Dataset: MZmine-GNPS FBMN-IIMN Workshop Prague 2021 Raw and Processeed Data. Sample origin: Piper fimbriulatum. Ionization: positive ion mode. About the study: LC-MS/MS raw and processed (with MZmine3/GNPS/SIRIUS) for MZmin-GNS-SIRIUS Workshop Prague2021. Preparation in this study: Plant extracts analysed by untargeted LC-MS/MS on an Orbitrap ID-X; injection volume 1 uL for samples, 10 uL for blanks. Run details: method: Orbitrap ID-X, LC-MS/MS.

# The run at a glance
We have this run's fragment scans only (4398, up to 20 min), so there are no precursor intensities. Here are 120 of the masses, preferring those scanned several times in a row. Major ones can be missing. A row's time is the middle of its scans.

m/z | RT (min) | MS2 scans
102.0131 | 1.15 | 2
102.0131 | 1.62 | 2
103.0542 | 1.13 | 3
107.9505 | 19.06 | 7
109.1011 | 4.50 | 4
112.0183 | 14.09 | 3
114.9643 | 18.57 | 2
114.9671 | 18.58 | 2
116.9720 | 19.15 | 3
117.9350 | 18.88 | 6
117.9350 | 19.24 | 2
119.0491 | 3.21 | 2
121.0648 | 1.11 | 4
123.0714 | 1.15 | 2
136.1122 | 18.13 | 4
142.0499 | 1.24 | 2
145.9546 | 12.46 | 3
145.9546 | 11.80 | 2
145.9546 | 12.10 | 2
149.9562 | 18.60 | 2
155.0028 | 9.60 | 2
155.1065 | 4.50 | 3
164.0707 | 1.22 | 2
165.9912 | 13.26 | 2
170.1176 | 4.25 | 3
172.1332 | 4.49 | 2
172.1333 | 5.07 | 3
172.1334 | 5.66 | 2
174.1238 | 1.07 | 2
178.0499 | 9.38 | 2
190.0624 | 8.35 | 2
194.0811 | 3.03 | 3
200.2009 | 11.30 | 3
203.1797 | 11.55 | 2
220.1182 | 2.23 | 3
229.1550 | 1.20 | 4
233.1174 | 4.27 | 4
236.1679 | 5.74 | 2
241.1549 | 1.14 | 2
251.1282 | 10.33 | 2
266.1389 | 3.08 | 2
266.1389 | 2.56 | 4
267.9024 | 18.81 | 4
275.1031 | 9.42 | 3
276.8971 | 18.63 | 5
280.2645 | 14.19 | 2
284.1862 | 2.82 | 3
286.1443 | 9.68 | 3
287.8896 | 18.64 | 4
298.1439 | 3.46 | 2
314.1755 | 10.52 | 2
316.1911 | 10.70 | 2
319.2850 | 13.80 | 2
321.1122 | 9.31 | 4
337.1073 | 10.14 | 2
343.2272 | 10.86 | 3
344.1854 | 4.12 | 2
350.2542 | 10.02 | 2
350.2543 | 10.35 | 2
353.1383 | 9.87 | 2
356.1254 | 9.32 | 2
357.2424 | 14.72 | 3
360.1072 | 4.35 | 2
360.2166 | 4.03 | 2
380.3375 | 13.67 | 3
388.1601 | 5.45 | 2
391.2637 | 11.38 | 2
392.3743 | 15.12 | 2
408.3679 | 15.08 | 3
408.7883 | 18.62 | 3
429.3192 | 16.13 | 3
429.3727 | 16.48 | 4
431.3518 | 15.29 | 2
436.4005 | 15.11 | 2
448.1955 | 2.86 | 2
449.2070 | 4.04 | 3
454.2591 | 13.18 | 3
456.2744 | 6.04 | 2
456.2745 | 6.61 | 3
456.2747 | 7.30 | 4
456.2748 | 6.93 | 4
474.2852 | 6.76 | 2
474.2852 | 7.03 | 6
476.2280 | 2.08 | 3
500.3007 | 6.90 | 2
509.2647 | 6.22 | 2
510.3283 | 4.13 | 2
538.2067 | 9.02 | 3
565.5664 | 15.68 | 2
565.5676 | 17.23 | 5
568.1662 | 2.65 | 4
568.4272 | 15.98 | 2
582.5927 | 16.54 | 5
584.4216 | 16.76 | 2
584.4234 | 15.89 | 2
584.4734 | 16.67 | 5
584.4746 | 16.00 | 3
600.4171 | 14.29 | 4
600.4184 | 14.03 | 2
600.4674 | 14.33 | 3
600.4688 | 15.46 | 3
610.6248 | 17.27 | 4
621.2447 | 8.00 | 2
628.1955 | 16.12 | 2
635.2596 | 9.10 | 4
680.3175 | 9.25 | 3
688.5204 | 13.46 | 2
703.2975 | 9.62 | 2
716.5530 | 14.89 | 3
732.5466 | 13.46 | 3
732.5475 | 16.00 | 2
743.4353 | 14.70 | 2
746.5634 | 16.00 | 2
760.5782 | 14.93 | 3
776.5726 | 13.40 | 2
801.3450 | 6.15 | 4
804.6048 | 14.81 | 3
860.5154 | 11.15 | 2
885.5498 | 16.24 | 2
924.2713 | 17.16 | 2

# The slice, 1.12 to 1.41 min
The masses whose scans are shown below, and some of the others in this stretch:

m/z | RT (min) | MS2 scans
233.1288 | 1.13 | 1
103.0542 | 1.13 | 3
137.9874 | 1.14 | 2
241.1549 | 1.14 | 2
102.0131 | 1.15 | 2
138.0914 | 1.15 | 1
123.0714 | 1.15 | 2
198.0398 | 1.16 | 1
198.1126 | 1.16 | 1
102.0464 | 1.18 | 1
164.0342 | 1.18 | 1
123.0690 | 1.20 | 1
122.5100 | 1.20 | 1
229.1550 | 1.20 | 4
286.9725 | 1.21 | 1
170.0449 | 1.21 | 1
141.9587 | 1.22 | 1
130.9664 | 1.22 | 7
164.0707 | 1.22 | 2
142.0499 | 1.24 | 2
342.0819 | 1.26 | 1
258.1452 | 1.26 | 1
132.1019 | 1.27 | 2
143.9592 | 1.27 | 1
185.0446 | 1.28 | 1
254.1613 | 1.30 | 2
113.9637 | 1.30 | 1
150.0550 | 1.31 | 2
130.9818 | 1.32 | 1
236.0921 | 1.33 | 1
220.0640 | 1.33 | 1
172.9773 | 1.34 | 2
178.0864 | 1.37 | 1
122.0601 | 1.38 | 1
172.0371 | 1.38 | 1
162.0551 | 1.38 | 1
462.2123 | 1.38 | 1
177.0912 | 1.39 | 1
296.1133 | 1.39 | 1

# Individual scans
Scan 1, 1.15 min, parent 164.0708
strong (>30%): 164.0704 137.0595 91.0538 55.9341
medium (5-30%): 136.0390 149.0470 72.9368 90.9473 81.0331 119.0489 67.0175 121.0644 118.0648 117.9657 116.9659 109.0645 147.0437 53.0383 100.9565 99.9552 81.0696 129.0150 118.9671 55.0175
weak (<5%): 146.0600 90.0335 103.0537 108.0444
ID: Composition C9H10NO2+; not identified further. Confidence 0.99.
Peaks:
53.0383 C4H5+
55.0175 C3H3O+
67.0175 C4H3O+
81.0331 C5H5O+
81.0696 C6H9+
90.0335 C6H4N+
91.0538 C7H7+
103.0537 C8H7+
108.0444 C6H6NO+
109.0645 C7H9O+
118.0648 C8H8N+
119.0489 C8H7O+
121.0644 C8H9O+
136.0390 C7H6NO2+
137.0595 C8H9O2+
146.0600 C9H8NO+
147.0437 C9H7O2+
149.0470 C8H7NO2+•
164.0704 C9H10NO2+ precursor

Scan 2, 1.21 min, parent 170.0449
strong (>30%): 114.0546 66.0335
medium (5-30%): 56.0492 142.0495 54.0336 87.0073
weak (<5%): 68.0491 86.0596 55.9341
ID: Composition C7H8NO4+; not identified further. Confidence 0.97.
Peaks:
54.0336 C3H4N+
56.0492 C3H6N+
66.0335 C4H4N+
68.0491 C4H6N+
87.0073 C3H3O3+
114.0546 C5H8NO2+
142.0495 C6H8NO3+

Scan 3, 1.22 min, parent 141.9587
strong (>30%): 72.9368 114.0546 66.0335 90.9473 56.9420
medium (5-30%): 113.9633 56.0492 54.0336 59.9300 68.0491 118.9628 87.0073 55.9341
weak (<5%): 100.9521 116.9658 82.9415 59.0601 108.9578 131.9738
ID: Reads as inorganic or metal-containing ion. Confidence 0.80.

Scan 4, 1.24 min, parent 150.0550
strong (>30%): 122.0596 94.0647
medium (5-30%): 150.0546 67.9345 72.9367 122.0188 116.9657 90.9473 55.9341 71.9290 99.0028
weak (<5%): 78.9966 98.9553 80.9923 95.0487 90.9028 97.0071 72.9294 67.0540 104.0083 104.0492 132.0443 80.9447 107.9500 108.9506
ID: Composition C8H8NO2+; not identified further. Confidence 1.00.
Peaks:
94.0647 C6H8N+
95.0487 C6H7O+
122.0596 C7H8NO+
150.0546 C8H8NO2+ precursor

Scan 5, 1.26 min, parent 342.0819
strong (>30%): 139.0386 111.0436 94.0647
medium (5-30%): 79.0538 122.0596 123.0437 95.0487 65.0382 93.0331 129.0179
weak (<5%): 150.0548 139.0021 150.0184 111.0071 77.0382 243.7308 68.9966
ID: Best ion formula, uncertain: C14H16NO9+. Another ion of the same compound would help confirm this. Confidence 0.67.
Peaks:
65.0382 C5H5+
79.0538 C6H7+
93.0331 C6H5O+
94.0647 C6H8N+
95.0487 C6H7O+
111.0436 C6H7O2+
122.0596 C7H8NO+
123.0437 C7H7O2+
129.0179 C5H5O4+
139.0386 C7H7O3+

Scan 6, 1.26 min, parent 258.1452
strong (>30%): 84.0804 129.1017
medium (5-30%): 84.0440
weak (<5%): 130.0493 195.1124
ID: Composition C11H20N3O4+; not identified further. Confidence 1.00. Likely class: Carboxylic acids and derivatives.
Peaks:
84.0440 C4H6NO+
84.0804 C5H10N+
129.1017 C6H13N2O+

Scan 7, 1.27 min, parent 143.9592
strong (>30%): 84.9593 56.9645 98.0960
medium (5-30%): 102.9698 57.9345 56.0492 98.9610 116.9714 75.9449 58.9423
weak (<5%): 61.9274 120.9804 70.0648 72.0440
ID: Reads as inorganic or metal-containing ion. Confidence 0.80.

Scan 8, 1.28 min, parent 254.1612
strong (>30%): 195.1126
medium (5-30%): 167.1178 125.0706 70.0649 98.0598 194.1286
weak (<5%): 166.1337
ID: [M+H]+ of C11H19N5O2; a weak lead is Verpacamide A, NC(N)=NCCCC1NC(=O)C2CCCN2C1=O or something close to it. Confidence 0.59. Likely class: Carboxylic acids and derivatives.
Peaks:
70.0649 C4H8N+
98.0598 C5H8NO+
125.0706 C6H9N2O+
167.1178 C9H15N2O+
194.1286 C10H16N3O+
195.1126 C10H15N2O2+

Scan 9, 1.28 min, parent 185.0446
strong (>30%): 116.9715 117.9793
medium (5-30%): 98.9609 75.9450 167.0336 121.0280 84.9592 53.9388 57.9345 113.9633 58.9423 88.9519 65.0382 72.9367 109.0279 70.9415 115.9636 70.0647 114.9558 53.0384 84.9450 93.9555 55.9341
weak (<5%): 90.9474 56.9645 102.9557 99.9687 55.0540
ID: Composition C8H9O5+; not identified further. A better scan would help confirm this. Some main peaks are unassigned, so the spectrum may be mixed.

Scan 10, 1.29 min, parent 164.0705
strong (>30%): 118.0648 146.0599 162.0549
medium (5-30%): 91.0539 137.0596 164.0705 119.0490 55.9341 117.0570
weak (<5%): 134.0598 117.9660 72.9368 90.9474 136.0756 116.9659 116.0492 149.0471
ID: Composition C9H10NO2+; not identified further. Confidence 1.00.
Peaks:
91.0539 C7H7+
118.0648 C8H8N+
119.0490 C8H7O+
134.0598 C8H8NO+
137.0596 C8H9O2+
146.0599 C9H8NO+
164.0705 C9H10NO2+ precursor
Structure candidates for C9H9NO2 [M+H]+, most likely first:
3,4-dihydroisoquinoline-6,7-diol, Oc1cc2c(cc1O)CCN=C2: 21%
3,4-dihydroisoquinoline-7,8-diol, Oc1ccc2c(c1O)C=NCC2: 7%
something else: 72%

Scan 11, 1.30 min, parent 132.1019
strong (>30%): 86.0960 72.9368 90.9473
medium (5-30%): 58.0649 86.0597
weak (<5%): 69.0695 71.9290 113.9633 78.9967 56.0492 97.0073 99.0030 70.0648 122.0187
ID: C6H14NO2+; most likely C6H13NO2 as [M+H]+. No structure assigned. Confidence 0.74. Likely class: Carboxylic acids and derivatives. A better scan would help confirm this.
Peaks:
58.0649 C3H8N+
69.0695 C5H9+
86.0597 C4H8NO+
86.0960 C5H12N+
Structure candidates for C6H13NO2 [M+H]+, most likely first:
Leucine, CC(C)CC(N)C(=O)O: 29%
Isoleucine, CCC(C)C(N)C(=O)O: 3%
something else: 68%

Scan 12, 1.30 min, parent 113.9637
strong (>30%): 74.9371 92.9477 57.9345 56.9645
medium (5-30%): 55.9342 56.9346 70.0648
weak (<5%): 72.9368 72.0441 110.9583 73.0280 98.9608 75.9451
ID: Reads as inorganic or metal-containing ion. Confidence 0.80.

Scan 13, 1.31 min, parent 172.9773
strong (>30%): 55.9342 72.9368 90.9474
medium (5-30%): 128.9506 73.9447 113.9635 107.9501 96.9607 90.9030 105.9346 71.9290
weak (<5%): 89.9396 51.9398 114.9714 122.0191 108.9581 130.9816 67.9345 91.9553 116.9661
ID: Reads as inorganic or metal-containing ion. Confidence 0.80.

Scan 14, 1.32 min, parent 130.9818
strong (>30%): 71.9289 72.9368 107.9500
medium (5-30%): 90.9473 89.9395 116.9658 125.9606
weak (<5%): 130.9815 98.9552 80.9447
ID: Reads as inorganic or metal-containing ion. Confidence 0.80.

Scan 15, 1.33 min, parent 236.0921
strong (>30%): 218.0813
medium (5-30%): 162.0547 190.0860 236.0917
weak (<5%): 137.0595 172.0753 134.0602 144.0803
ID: C12H14NO4+; most likely C12H13NO4 as [M+H]+. No structure assigned. Confidence 0.79.
Peaks:
162.0547 C9H8NO2+
190.0860 C11H12NO2+
218.0813 C12H12NO3+
236.0917 C12H14NO4+ precursor

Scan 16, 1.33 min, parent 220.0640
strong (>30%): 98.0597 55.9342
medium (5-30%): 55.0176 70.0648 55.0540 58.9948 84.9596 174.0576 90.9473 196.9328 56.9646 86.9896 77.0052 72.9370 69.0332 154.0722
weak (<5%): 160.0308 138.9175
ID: C8H14NO4S+; most likely C8H13NO4S as [M+H]+. No structure assigned. Confidence 0.95.
Peaks:
55.0176 C3H3O+
55.0540 C4H7+
58.9948 C2H3S+
69.0332 C4H5O+
70.0648 C4H8N+
77.0052 C2H5OS+
86.9896 C3H3OS+
98.0597 C5H8NO+
174.0576 C7H12NO2S+

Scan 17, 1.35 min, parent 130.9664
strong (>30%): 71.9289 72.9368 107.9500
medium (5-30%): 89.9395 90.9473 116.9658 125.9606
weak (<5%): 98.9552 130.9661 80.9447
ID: Reads as inorganic or metal-containing ion. Confidence 0.80.

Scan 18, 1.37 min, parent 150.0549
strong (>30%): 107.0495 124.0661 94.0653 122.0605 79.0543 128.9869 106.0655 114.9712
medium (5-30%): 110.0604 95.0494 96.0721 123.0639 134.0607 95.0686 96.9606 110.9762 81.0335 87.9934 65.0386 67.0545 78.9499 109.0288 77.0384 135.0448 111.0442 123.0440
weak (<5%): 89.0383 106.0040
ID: Composition C8H8NO2+; not identified further. Confidence 1.00.
Peaks:
65.0386 C5H5+
67.0545 C5H7+
77.0384 C6H5+
79.0543 C6H7+
81.0335 C5H5O+
89.0383 C7H5+
94.0653 C6H8N+
95.0494 C6H7O+
106.0655 C7H8N+
107.0495 C7H7O+
109.0288 C6H5O2+
111.0442 C6H7O2+
122.0605 C7H8NO+
123.0440 C7H7O2+

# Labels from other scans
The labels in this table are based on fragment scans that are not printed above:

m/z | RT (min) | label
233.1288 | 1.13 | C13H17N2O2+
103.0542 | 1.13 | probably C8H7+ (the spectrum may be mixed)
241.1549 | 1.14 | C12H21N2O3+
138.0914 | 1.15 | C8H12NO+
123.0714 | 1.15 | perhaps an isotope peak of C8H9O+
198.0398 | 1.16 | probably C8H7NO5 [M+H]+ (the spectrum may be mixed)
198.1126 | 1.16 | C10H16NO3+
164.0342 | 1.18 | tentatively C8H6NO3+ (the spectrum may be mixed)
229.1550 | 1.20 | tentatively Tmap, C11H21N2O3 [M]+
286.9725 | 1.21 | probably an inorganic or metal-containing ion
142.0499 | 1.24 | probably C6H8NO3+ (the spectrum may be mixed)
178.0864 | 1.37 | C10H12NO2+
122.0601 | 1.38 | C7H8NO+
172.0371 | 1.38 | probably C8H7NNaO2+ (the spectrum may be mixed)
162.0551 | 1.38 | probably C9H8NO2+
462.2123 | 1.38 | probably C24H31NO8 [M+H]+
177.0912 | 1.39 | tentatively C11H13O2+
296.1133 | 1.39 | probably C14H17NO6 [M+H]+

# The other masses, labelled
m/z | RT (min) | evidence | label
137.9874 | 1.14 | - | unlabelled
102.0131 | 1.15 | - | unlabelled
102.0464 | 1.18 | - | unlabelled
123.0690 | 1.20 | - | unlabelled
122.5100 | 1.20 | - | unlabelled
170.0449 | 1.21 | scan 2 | C7H8NO4+
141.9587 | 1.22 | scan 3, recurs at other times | probably an inorganic or metal-containing ion (perhaps background, or a peak's tail)
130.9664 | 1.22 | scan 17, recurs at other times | probably an inorganic or metal-containing ion (perhaps background, or a peak's tail)
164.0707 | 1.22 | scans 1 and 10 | C9H10NO2+
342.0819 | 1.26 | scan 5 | tentatively C14H16NO9+
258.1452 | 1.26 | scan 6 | C11H20N3O4+
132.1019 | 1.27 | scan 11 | probably C6H13NO2 [M+H]+
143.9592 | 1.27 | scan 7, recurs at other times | probably an inorganic or metal-containing ion (perhaps background, or a peak's tail)
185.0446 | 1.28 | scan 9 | probably C8H9O5+ (the spectrum may be mixed)
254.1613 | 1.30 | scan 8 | tentatively Verpacamide A or an isomer, C11H19N5O2 [M+H]+
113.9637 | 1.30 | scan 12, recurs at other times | probably an inorganic or metal-containing ion (perhaps background, or a peak's tail)
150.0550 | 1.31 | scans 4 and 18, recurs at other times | C8H8NO2+ (perhaps background, or a peak's tail)
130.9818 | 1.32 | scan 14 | probably an inorganic or metal-containing ion
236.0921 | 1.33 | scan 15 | probably C12H13NO4 [M+H]+
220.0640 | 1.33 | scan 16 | probably C8H13NO4S [M+H]+
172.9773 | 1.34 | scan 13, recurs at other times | probably an inorganic or metal-containing ion (perhaps background, or a peak's tail)